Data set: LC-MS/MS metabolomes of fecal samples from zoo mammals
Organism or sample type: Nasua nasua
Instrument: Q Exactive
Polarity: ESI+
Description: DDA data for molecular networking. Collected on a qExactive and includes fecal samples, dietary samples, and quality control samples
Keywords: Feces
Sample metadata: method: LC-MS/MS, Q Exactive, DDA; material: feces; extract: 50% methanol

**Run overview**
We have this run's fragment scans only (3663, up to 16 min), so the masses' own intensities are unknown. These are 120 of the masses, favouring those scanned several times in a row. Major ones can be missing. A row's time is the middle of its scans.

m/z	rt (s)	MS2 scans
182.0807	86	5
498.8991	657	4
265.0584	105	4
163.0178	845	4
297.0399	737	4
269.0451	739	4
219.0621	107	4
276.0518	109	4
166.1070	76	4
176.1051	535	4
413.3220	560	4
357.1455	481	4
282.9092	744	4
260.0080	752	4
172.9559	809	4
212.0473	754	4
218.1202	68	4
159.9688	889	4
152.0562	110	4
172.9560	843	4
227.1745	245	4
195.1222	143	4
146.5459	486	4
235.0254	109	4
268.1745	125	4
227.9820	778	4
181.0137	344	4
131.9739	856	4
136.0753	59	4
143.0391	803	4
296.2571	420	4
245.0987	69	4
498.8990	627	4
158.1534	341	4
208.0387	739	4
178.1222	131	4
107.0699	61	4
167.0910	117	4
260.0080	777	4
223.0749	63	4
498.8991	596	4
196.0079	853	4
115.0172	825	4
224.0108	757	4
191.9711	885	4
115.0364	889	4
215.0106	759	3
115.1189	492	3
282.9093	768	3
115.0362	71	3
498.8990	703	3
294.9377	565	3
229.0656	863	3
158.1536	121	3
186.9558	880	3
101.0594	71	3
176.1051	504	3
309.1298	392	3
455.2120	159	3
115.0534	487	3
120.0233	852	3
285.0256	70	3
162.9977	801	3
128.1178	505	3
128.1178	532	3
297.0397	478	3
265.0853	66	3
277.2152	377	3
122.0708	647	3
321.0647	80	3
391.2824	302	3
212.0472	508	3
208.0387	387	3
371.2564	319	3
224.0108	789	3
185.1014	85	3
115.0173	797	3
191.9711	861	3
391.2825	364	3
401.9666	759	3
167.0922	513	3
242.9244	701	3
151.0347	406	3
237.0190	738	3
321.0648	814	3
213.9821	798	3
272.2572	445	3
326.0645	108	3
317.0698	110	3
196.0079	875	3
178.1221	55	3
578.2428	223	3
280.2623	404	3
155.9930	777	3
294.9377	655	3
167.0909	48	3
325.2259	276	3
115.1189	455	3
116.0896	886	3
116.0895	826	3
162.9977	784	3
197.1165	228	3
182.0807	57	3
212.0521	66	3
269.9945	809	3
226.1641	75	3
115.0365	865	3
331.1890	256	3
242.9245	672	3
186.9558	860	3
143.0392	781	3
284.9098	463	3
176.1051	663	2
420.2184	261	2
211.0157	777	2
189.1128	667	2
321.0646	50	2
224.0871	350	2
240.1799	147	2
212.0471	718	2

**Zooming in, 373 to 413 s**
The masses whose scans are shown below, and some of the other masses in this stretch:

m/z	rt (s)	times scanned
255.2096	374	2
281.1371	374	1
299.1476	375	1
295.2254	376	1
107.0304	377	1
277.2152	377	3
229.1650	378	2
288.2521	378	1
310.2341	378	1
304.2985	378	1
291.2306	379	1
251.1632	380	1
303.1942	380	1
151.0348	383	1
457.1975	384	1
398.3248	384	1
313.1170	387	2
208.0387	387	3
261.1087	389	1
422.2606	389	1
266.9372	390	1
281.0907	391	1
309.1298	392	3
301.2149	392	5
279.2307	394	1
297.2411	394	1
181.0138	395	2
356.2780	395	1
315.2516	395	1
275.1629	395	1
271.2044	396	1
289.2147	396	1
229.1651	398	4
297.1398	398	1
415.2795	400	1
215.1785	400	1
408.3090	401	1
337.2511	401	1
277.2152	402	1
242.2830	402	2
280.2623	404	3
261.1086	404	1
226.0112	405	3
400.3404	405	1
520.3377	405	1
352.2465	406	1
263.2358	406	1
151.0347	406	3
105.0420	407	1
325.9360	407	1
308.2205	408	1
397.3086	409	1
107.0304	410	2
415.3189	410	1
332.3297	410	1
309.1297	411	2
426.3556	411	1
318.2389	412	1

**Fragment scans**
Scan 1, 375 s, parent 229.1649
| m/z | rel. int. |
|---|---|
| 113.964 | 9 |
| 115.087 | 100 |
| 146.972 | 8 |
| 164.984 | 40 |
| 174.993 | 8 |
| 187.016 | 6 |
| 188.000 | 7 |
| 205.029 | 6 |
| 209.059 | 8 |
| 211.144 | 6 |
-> Ion formula C10H21N4O2+; adduct and structure open. Estimated probability 0.99.
Annotated peaks:
  115.087: C5H11N2O+ (loss of C5H10N2O)

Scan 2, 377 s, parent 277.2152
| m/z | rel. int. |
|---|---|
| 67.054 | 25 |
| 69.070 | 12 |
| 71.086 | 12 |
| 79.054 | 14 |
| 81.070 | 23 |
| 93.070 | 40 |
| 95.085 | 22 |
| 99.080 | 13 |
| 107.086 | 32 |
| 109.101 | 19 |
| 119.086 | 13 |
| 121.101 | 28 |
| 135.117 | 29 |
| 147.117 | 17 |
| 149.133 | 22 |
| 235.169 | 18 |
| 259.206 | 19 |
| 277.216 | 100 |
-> Ion formula C18H29O2+; adduct and structure open. Estimated probability 1.00.
Annotated peaks:
  67.054: C5H7+
  69.070: C5H9+
  71.086: C5H11+
  79.054: C6H7+ (loss of C12H22O2)
  81.070: C6H9+ (loss of C12H20O2)
  93.070: C7H9+ (loss of C11H20O2)
  95.085: C7H11+ (loss of C11H18O2)
  99.080: C6H11O+ (loss of C12H18O)
  107.086: C8H11+ (loss of C10H18O2)
  109.101: C8H13+ (loss of C10H16O2)
  119.086: C9H11+ (loss of C9H18O2)
  121.101: C9H13+ (loss of C9H16O2)
  135.117: C10H15+ (loss of C8H14O2)
  147.117: C11H15+ (loss of C7H14O2)
  149.133: C11H17+ (loss of C7H12O2)
  235.169: C15H23O2+ (loss of C3H6)
  259.206: C18H27O+ (loss of H2O)
  277.216: C18H29O2+ precursor

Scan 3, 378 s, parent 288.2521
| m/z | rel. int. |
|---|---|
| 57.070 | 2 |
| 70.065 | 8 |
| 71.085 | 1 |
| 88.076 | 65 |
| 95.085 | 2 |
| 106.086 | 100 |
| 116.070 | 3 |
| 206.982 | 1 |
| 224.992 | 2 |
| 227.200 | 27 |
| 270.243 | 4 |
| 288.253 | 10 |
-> Putatively Lauryl diethanolamide (C16H33NO3, [M+H]+): C(CC)CCCCCCCCC(=O)N(CCO)CCO Branching and double-bond position are not determined by this spectrum. (Lipids and lipid-like molecules / Fatty Acyls).
Annotated peaks:
  70.065: C4H8N+
  71.085: C5H11+
  88.076: C4H10NO+
  95.085: C7H11+
  106.086: C4H12NO2+ (loss of C12H22O)
  227.200: C14H27O2+ (loss of C2H7NO)
  270.243: C16H32NO2+ (loss of H2O)
  288.253: C16H34NO3+ precursor

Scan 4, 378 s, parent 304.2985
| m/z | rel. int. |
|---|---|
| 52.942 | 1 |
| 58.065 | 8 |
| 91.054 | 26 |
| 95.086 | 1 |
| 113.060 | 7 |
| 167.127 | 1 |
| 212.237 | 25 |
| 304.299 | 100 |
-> Ion formula C21H38N+; adduct and structure open. Estimated probability 1.00. Class: Benzene and substituted derivatives.
Annotated peaks:
  58.065: C3H8N+
  91.054: C7H7+
  212.237: C14H30N+ (loss of C7H8)
  304.299: C21H38N+ precursor

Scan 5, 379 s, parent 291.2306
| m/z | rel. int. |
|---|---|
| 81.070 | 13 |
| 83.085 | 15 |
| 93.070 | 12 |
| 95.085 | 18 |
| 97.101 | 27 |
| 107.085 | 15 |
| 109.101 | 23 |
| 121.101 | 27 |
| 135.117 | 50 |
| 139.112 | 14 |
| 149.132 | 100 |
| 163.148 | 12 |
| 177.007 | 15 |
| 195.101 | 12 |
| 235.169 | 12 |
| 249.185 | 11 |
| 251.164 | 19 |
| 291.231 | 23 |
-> Ion formula C19H31O2+; adduct and structure open. Estimated probability 0.99.
Annotated peaks:
  81.070: C6H9+
  83.085: C6H11+
  93.070: C7H9+ (loss of C12H22O2)
  95.085: C7H11+ (loss of C12H20O2)
  97.101: C7H13+ (loss of C12H18O2)
  107.085: C8H11+ (loss of C11H20O2)
  109.101: C8H13+ (loss of C11H18O2)
  121.101: C9H13+ (loss of C10H18O2)
  135.117: C10H15+ (loss of C9H16O2)
  139.112: C9H15O+ (loss of C10H16O)
  149.132: C11H17+ (loss of C8H14O2)
  163.148: C12H19+ (loss of C7H12O2)
  235.169: C15H23O2+ (loss of C4H8)
  249.185: C16H25O2+ (loss of C3H6)
  291.231: C19H31O2+ precursor

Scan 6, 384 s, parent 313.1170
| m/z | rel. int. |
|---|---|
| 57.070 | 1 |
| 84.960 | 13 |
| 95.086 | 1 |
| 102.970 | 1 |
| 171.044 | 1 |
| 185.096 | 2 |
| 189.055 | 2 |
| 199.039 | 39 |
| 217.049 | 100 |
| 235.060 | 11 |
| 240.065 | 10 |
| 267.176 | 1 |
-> Formula C17H16N2O4 ([M+H]+), rings plus double bonds: 11. No structure assigned.
Annotated peaks:
  199.039: C12H7O3+ (loss of C5H10N2O)
  217.049: C12H9O4+ (loss of C5H8N2)
  240.065: C14H10NO3+ (loss of C3H7NO)

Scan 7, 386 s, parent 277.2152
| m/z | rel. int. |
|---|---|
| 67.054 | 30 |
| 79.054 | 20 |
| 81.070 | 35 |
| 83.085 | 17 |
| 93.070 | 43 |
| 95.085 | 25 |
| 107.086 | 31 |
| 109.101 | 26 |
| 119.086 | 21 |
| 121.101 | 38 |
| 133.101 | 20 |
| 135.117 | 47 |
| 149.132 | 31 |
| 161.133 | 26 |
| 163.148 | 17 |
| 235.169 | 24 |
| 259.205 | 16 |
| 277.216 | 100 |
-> Ion formula C18H29O2+; adduct and structure open. Estimated probability 1.00.
Annotated peaks:
  67.054: C5H7+
  79.054: C6H7+ (loss of C12H22O2)
  81.070: C6H9+ (loss of C12H20O2)
  83.085: C6H11+ (loss of C12H18O2)
  93.070: C7H9+ (loss of C11H20O2)
  95.085: C7H11+ (loss of C11H18O2)
  107.086: C8H11+ (loss of C10H18O2)
  109.101: C8H13+ (loss of C10H16O2)
  119.086: C9H11+ (loss of C9H18O2)
  121.101: C9H13+ (loss of C9H16O2)
  133.101: C10H13+ (loss of C8H16O2)
  135.117: C10H15+ (loss of C8H14O2)
  149.132: C11H17+ (loss of C7H12O2)
  161.133: C12H17+ (loss of C6H12O2)
  163.148: C12H19+ (loss of C6H10O2)
  235.169: C15H23O2+ (loss of C3H6)
  259.205: C18H27O+ (loss of H2O)
  277.216: C18H29O2+ precursor

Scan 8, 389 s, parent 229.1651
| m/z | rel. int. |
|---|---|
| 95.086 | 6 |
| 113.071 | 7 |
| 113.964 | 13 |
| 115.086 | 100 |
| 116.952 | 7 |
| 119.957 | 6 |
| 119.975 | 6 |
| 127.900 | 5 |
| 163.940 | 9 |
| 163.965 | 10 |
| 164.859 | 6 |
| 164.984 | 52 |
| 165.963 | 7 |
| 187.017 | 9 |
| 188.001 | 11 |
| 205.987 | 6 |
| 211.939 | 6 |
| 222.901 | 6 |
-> Ion formula C10H21N4O2+; adduct and structure open. Estimated probability 0.99.
Annotated peaks:
  95.086: C7H11+ (loss of C3H10N4O2)
  113.071: C5H9N2O+ (loss of C5H12N2O)
  115.086: C5H11N2O+ (loss of C5H10N2O)

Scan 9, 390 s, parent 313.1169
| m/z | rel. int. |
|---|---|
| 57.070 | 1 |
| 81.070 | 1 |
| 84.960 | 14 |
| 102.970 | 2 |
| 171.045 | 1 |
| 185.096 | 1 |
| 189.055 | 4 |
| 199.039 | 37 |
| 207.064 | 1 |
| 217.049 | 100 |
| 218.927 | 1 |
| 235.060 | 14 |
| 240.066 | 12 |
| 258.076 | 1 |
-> Best formula C17H16N2O4 as [M+H]+; not identified further.
Annotated peaks:
  199.039: C12H7O3+ (loss of C5H10N2O)
  217.049: C12H9O4+ (loss of C5H8N2)
  240.066: C14H10NO3+ (loss of C3H7NO)

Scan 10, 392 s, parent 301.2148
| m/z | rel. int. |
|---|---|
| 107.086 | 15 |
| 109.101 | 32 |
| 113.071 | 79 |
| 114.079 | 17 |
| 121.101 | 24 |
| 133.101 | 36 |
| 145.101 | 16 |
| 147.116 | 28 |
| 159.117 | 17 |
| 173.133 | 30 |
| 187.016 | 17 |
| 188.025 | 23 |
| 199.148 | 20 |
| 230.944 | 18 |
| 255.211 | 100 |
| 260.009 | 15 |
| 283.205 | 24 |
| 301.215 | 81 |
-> Ion formula C20H29O2+; adduct and structure open. Estimated probability 1.00.
Annotated peaks:
  107.086: C8H11+ (loss of C12H18O2)
  109.101: C8H13+ (loss of C12H16O2)
  121.101: C9H13+ (loss of C11H16O2)
  133.101: C10H13+ (loss of C10H16O2)
  145.101: C11H13+ (loss of C9H16O2)
  147.116: C11H15+ (loss of C9H14O2)
  159.117: C12H15+ (loss of C8H14O2)
  173.133: C13H17+ (loss of C7H12O2)
  199.148: C15H19+ (loss of C5H10O2)
  255.211: C19H27+ (loss of CH2O2)
  283.205: C20H27O+ (loss of H2O)
  301.215: C20H29O2+ precursor

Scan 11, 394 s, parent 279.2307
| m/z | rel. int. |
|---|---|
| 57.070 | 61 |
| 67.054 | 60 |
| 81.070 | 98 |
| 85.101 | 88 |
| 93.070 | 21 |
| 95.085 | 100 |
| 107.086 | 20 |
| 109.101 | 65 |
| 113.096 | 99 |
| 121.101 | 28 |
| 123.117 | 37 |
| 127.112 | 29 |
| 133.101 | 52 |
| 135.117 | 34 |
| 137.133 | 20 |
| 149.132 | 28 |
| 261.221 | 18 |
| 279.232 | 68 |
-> Ion formula C18H31O2+; adduct and structure open. Estimated probability 1.00.
Annotated peaks:
  57.070: C4H9+
  67.054: C5H7+
  81.070: C6H9+ (loss of C12H22O2)
  85.101: C6H13+ (loss of C12H18O2)
  93.070: C7H9+ (loss of C11H22O2)
  95.085: C7H11+ (loss of C11H20O2)
  107.086: C8H11+ (loss of C10H20O2)
  109.101: C8H13+ (loss of C10H18O2)
  113.096: C7H13O+ (loss of C11H18O)
  121.101: C9H13+ (loss of C9H18O2)
  123.117: C9H15+ (loss of C9H16O2)
  127.112: C8H15O+ (loss of C10H16O)
  133.101: C10H13+ (loss of C8H18O2)
  135.117: C10H15+ (loss of C8H16O2)
  137.133: C10H17+ (loss of C8H14O2)
  149.132: C11H17+ (loss of C7H14O2)
  261.221: C18H29O+ (loss of H2O)
  279.232: C18H31O2+ precursor

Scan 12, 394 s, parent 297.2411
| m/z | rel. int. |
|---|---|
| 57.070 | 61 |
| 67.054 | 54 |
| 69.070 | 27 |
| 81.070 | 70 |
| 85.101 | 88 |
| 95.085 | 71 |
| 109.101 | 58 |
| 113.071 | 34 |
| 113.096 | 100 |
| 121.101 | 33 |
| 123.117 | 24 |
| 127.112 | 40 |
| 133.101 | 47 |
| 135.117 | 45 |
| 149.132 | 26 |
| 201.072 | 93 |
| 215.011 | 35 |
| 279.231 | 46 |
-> Ion formula C18H33O3+; adduct and structure open. Estimated probability 1.00.
Annotated peaks:
  57.070: C4H9+
  67.054: C5H7+
  69.070: C5H9+
  81.070: C6H9+
  85.101: C6H13+
  95.085: C7H11+
  109.101: C8H13+ (loss of C10H20O3)
  113.096: C7H13O+ (loss of C11H20O2)
  121.101: C9H13+ (loss of C9H20O3)
  123.117: C9H15+ (loss of C9H18O3)
  127.112: C8H15O+ (loss of C10H18O2)
  133.101: C10H13+
  135.117: C10H15+ (loss of C8H18O3)
  149.132: C11H17+ (loss of C7H16O3)
  279.231: C18H31O2+ (loss of H2O)

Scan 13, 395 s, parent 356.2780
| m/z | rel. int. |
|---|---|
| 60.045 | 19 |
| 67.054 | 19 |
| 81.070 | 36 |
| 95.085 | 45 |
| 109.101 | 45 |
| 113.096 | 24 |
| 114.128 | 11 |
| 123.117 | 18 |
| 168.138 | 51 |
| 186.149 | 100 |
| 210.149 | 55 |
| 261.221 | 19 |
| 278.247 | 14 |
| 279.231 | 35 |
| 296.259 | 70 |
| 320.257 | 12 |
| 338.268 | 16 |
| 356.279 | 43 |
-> Ion formula C20H38NO4+; adduct and structure open. Estimated probability 0.98.
Annotated peaks:
  60.045: C2H6NO+
  67.054: C5H7+
  81.070: C6H9+
  95.085: C7H11+
  109.101: C8H13+
  113.096: C7H13O+
  114.128: C7H16N+
  123.117: C9H15+
  168.138: C10H18NO+ (loss of C10H20O3)
  186.149: C10H20NO2+ (loss of C10H18O2)
  210.149: C12H20NO2+ (loss of C8H18O2)
  261.221: C18H29O+
  278.247: C18H32NO+ (loss of C2H6O3)
  279.231: C18H31O2+ (loss of C2H7NO2)
  296.259: C18H34NO2+ (loss of C2H4O2)
  320.257: C20H34NO2+ (loss of 2 H2O)
  338.268: C20H36NO3+ (loss of H2O)
  356.279: C20H38NO4+ precursor

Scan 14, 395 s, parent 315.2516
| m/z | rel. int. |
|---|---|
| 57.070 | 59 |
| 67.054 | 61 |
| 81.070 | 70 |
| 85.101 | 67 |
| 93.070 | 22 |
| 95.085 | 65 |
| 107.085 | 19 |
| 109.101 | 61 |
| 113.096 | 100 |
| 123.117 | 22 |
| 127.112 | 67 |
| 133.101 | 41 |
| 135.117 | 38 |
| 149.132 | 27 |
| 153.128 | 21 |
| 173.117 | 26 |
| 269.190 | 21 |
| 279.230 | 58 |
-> Tentatively the lipid FA 18:1;O2 (C18H34O4, [M+H]+). Estimated probability 0.66.
Annotated peaks:
  57.070: C4H9+
  67.054: C5H7+
  81.070: C6H9+
  85.101: C6H13+
  93.070: C7H9+
  95.085: C7H11+
  107.085: C8H11+
  109.101: C8H13+
  113.096: C7H13O+
  123.117: C9H15+ (loss of C9H20O4)
  127.112: C8H15O+ (loss of C10H20O3)
  133.101: C10H13+
  135.117: C10H15+
  149.132: C11H17+
  153.128: C10H17O+ (loss of C8H18O3)
  173.117: C9H17O3+ (loss of C9H18O)

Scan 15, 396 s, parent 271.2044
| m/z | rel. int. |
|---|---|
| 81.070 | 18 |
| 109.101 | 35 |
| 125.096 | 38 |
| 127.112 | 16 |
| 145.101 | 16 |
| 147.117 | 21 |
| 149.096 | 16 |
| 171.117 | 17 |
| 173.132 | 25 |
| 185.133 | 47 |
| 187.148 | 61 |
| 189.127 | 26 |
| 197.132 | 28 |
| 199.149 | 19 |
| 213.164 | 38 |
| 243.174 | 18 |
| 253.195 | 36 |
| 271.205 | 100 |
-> Ion formula C19H27O+; adduct and structure open. Estimated probability 0.99.
Annotated peaks:
  81.070: C6H9+ (loss of C13H18O)
  109.101: C8H13+ (loss of C11H14O)
  125.096: C8H13O+ (loss of C11H14)
  127.112: C8H15O+ (loss of C11H12)
  145.101: C11H13+ (loss of C8H14O)
  147.117: C11H15+ (loss of C8H12O)
  149.096: C10H13O+ (loss of C9H14)
  171.117: C13H15+ (loss of C6H12O)
  173.132: C13H17+ (loss of C6H10O)
  185.133: C14H17+ (loss of C5H10O)
  187.148: C14H19+ (loss of C5H8O)
  189.127: C13H17O+ (loss of C6H10)
  197.132: C15H17+ (loss of C4H10O)
  199.149: C15H19+ (loss of C4H8O)
  213.164: C16H21+ (loss of C3H6O)
  243.174: C17H23O+ (loss of C2H4)
  253.195: C19H25+ (loss of H2O)
  271.205: C19H27O+ precursor

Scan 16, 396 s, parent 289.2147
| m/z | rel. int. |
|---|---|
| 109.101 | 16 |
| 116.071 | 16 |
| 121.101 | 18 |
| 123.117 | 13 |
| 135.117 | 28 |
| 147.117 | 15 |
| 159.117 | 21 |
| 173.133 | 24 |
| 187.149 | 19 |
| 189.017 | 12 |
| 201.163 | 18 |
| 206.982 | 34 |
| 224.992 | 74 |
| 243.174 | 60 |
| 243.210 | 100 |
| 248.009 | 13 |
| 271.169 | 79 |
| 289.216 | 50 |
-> Ion formula C19H29O2+; adduct and structure open. Estimated probability 1.00.
Annotated peaks:
  109.101: C8H13+ (loss of C11H16O2)
  121.101: C9H13+ (loss of C10H16O2)
  123.117: C9H15+ (loss of C10H14O2)
  135.117: C10H15+ (loss of C9H14O2)
  147.117: C11H15+ (loss of C8H14O2)
  159.117: C12H15+ (loss of C7H14O2)
  173.133: C13H17+ (loss of C6H12O2)
  187.149: C14H19+ (loss of C5H10O2)
  201.163: C15H21+ (loss of C4H8O2)
  243.174: C17H23O+ (loss of C2H6O)
  243.210: C18H27+ (loss of CH2O2)
  289.216: C19H29O2+ precursor

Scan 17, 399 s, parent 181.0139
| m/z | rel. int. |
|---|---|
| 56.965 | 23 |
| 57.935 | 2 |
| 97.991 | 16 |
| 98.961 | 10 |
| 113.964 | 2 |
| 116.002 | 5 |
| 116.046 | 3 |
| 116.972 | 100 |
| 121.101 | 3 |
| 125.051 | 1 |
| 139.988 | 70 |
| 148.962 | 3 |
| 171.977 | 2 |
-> Likely inorganic or metal-containing ion. Estimated probability 0.80.

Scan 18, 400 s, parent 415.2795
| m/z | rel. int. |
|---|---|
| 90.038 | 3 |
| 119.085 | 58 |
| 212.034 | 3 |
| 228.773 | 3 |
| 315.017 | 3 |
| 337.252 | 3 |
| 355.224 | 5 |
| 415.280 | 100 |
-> Likely Deoxycholic acid, CC(CCC(=O)O)C1CCC2C3CCC4CC(O)CCC4(C)C3CC(O)C12C or a close isomer (C24H40O4, [M+Na]+). A better scan would help confirm this. Estimated probability 0.75.
Annotated peaks:
  119.085: C9H11+
  337.252: C24H33O+
  355.224: C21H32NaO3+ (loss of C3H8O)
  415.280: C24H40NaO4+ precursor
Candidates for C24H40O4 [M+Na]+, with the chance of each:
  Deoxycholic acid, CC(CCC(=O)O)C1CCC2C3CCC4CC(O)CCC4(C)C3CC(O)C12C 22%
  Isodeoxycholic acid, CC(CCC(=O)O)C1CCC2C3C(O)CC4CCCCC4(C)C3CC(O)C12C 10%
  CC(CCC(=O)O)C1CC(O)C2C3CCC4CC(O)CCC4(C)C3CCC12C 9%
  CC(CCC(=O)O)C1CCC2C3CCC4CC(O)CCC4(C)C3C(O)CC12C 8%
  ChenoDeoxyCholic acid, CC(CCC(=O)O)C1CCC2C3C(O)CC4CC(O)CCC4(C)C3CCC12C 7%
  something else 44%

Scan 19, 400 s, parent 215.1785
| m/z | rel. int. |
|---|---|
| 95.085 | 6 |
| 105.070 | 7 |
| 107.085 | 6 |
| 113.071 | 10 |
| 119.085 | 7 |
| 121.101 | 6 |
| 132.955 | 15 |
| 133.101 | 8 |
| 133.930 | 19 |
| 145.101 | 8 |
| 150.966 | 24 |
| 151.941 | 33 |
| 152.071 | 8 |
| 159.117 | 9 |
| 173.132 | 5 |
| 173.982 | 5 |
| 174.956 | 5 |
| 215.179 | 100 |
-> Ion formula C16H23+; adduct and structure open. A better scan would help confirm this. Some main peaks are unassigned, so the spectrum may be mixed.

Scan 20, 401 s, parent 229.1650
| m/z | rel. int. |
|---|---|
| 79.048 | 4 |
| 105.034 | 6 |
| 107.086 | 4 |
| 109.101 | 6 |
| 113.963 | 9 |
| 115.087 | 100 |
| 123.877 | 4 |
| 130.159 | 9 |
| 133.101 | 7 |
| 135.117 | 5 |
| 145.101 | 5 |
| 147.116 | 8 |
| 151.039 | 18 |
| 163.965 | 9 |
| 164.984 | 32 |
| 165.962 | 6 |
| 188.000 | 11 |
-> Best ion formula, uncertain: C10H21N4O2+. A better scan would help confirm this. Estimated probability 0.75.
Annotated peaks:
  105.034: C7H5O+
  107.086: C8H11+ (loss of C2H10N4O2)
  109.101: C8H13+ (loss of C2H8N4O2)
  115.087: C5H11N2O+ (loss of C5H10N2O)
  130.159: C8H20N+ (loss of C2HN3O2)

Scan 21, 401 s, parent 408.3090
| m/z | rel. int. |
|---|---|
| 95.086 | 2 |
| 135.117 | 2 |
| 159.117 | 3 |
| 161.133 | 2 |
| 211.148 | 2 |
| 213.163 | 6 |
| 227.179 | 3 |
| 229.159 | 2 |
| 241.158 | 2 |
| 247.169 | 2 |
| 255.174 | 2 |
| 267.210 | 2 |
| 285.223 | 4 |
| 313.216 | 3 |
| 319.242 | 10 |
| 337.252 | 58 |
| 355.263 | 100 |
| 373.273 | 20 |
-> Ion C24H42NO4+, likely [M+NH4]+ of C24H38O4; structure open. Estimated probability 0.95. Class: Steroids and steroid derivatives.
Annotated peaks:
  213.163: C16H21+
  319.242: C24H31+
  337.252: C24H33O+
  355.263: C24H35O2+ (loss of 2 H2O + NH3)
  373.273: C24H37O3+ (loss of H2O + NH3)
Candidates for C24H38O4 [M+NH4]+, with the chance of each:
  12alpha-hydroxy-3-oxo-5beta-cholan-24-oate, CC(CCC(=O)O)C1CCC2C3CCC4CC(=O)CCC4(C)C3CC(O)C12C 28%
  7alpha-hydroxy-3-oxo-5beta-cholan-24-oate, CC(CCC(=O)O)C1CCC2C3C(O)CC4CC(=O)CCC4(C)C3CCC12C 21%
  CC(CCC(=O)O)C1CCC2C3CC(=O)C4CC(O)CCC4(C)C3CCC12C 3%
  something else 48%

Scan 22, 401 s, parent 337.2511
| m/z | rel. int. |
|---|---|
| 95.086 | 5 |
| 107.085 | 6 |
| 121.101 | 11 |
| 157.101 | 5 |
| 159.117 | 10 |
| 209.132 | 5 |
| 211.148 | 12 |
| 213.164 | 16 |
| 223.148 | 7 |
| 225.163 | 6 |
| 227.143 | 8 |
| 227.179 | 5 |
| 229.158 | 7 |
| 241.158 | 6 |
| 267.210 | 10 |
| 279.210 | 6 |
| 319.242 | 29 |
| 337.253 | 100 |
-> Ion formula C24H33O+; adduct and structure open. Estimated probability 0.99.
Annotated peaks:
  95.086: C7H11+
  107.085: C8H11+
  121.101: C9H13+
  157.101: C12H13+ (loss of C12H20O)
  159.117: C12H15+ (loss of C12H18O)
  209.132: C16H17+ (loss of C8H16O)
  211.148: C16H19+ (loss of C8H14O)
  213.164: C16H21+ (loss of C8H12O)
  223.148: C17H19+ (loss of C7H14O)
  225.163: C17H21+ (loss of C7H12O)
  227.143: C16H19O+ (loss of C8H14)
  227.179: C17H23+ (loss of C7H10O)
  229.158: C16H21O+ (loss of C8H12)
  241.158: C17H21O+ (loss of C7H12)
  267.210: C20H27+ (loss of C4H6O)
  279.210: C21H27+ (loss of C3H6O)
  319.242: C24H31+ (loss of H2O)
  337.253: C24H33O+ precursor

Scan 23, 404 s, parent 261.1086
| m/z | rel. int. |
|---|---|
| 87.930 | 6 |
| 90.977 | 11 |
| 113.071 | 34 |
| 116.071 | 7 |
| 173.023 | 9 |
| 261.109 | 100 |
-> Small ions: 116.071 C5H10NO2+, 113.071 C5H9N2O+.

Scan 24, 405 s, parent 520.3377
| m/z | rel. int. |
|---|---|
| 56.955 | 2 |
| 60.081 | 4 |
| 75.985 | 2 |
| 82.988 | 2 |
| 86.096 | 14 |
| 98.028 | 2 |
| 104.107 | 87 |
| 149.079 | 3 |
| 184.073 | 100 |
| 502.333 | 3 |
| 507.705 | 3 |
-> [M+H]+ of LPC 18:2, C26H50NO7P (rule-based lipid annotation).
Annotated peaks:
  86.096: C5H12N+
  104.107: C5H14NO+
  184.073: C5H15NO4P+

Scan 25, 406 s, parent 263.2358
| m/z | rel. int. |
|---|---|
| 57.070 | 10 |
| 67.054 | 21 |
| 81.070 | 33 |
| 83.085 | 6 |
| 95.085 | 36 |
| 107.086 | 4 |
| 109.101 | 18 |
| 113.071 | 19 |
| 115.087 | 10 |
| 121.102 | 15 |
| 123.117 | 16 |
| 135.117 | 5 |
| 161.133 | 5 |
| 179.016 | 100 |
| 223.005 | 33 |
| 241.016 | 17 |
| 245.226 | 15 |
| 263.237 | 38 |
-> Ion formula C18H31O+; adduct and structure open.

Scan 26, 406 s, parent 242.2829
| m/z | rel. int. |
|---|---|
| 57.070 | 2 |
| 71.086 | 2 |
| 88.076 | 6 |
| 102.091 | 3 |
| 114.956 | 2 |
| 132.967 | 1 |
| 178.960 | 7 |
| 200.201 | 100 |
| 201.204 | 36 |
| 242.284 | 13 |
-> Best ion formula, uncertain: C16H36N+. A better scan would help confirm this. Some main peaks are unassigned, so the spectrum may be mixed.

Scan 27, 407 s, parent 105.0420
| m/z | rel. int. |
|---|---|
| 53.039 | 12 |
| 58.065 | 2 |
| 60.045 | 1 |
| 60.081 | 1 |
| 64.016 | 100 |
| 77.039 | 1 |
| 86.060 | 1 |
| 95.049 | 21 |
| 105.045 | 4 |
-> Small ions: 53.039 C4H5+.

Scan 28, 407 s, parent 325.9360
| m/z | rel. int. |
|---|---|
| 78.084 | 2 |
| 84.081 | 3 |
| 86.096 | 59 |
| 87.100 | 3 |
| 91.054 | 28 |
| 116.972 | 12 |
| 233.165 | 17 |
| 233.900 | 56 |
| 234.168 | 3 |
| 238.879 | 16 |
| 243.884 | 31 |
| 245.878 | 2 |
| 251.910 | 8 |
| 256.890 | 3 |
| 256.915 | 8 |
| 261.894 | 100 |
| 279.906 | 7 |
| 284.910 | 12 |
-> Likely inorganic or metal-containing ion. Estimated probability 0.80.

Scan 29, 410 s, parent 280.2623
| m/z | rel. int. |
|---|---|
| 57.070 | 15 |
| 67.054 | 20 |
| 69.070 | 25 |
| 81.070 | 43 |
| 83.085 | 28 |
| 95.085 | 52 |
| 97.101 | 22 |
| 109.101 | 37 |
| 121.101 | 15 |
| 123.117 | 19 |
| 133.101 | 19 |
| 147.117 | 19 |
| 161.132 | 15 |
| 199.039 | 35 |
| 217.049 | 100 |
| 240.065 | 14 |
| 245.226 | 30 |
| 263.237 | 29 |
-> Ion formula C18H34NO+; adduct and structure open. Another ion of the same compound would help confirm this. Estimated probability 0.92.
Annotated peaks:
  57.070: C4H9+
  67.054: C5H7+
  69.070: C5H9+
  81.070: C6H9+ (loss of C12H25NO)
  83.085: C6H11+ (loss of C12H23NO)
  95.085: C7H11+ (loss of C11H23NO)
  97.101: C7H13+ (loss of C11H21NO)
  109.101: C8H13+ (loss of C10H21NO)
  121.101: C9H13+ (loss of C9H21NO)
  123.117: C9H15+ (loss of C9H19NO)
  133.101: C10H13+
  147.117: C11H15+
  245.226: C18H29+ (loss of H2O + NH3)
  263.237: C18H31O+ (loss of NH3)

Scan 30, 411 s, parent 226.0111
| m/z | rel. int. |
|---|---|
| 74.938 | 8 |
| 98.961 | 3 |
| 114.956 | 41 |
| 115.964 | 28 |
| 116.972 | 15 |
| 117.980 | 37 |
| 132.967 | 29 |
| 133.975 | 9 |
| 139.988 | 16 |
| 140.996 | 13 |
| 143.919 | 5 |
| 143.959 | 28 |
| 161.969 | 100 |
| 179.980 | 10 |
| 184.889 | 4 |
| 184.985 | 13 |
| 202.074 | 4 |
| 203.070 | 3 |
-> Likely inorganic or metal-containing ion. Estimated probability 0.80.

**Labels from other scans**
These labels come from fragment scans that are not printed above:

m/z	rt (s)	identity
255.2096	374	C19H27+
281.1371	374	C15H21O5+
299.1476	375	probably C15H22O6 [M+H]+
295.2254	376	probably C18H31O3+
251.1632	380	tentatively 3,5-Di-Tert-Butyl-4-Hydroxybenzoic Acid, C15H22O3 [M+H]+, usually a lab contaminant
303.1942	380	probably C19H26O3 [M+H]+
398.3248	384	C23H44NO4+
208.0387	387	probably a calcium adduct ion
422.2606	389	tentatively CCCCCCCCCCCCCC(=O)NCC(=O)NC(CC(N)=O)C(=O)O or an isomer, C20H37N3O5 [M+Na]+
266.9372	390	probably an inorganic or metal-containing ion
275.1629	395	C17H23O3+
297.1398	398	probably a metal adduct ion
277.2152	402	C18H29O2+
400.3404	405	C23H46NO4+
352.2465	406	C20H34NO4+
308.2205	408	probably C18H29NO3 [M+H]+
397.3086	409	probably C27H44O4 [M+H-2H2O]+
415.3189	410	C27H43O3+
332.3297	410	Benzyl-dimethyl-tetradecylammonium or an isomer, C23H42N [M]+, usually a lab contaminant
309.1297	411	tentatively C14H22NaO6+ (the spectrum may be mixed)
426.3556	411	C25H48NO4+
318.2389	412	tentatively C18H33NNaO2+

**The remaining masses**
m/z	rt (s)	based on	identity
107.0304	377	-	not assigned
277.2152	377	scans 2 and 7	C18H29O2+
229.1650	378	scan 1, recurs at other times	C10H21N4O2+ (perhaps background, or a peak's tail)
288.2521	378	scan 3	putatively Lauryl diethanolamide or an isomer, C16H33NO3 [M+H]+, usually a lab contaminant
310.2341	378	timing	probably [M+Na]+ of the molecule that gives 288.2521 (putatively Lauryl diethanolamide or an isomer), usually a lab contaminant
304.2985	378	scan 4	C21H38N+
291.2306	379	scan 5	C19H31O2+
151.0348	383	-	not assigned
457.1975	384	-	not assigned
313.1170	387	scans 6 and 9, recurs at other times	probably C17H16N2O4 [M+H]+ (perhaps background, or a peak's tail)
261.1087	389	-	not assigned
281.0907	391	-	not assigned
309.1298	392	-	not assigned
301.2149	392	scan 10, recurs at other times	C20H29O2+ (perhaps background, or a peak's tail)
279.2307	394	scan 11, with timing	probably [M+H-2H2O]+ of the molecule that gives 315.2516 (tentatively FA 18:1;O2)
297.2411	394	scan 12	C18H33O3+
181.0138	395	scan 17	probably an inorganic or metal-containing ion
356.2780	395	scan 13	C20H38NO4+
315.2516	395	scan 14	tentatively FA 18:1;O2, C18H34O4 [M+H]+
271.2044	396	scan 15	C19H27O+
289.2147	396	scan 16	C19H29O2+
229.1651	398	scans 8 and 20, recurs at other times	C10H21N4O2+ (perhaps background, or a peak's tail)
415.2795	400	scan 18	likely Deoxycholic acid or an isomer, C24H40O4 [M+Na]+
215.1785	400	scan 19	probably C16H23+ (the spectrum may be mixed)
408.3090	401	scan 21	probably C24H38O4 [M+NH4]+
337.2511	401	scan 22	C24H33O+
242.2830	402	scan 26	tentatively C16H36N+ (the spectrum may be mixed)
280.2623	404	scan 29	probably C18H34NO+
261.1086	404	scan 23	not assigned
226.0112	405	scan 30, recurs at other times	probably an inorganic or metal-containing ion (perhaps background, or a peak's tail)
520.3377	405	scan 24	LPC 18:2, C26H50NO7P [M+H]+
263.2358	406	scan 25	probably C18H31O+
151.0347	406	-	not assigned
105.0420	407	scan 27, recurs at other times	not assigned (perhaps background, or a peak's tail)
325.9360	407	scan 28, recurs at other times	probably an inorganic or metal-containing ion (perhaps background, or a peak's tail)
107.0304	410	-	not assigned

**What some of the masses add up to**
- At 378 s, 2 masses probably come from one molecule, putatively Lauryl diethanolamide or an isomer (C16H33NO3), usually a lab contaminant: 288.2521 [M+H]+ and 310.2341 [M+Na]+.
- At 395 s, 2 masses probably come from one molecule, tentatively FA 18:1;O2 (C18H34O4): 315.2516 [M+H]+ and 279.2307 [M+H-2H2O]+.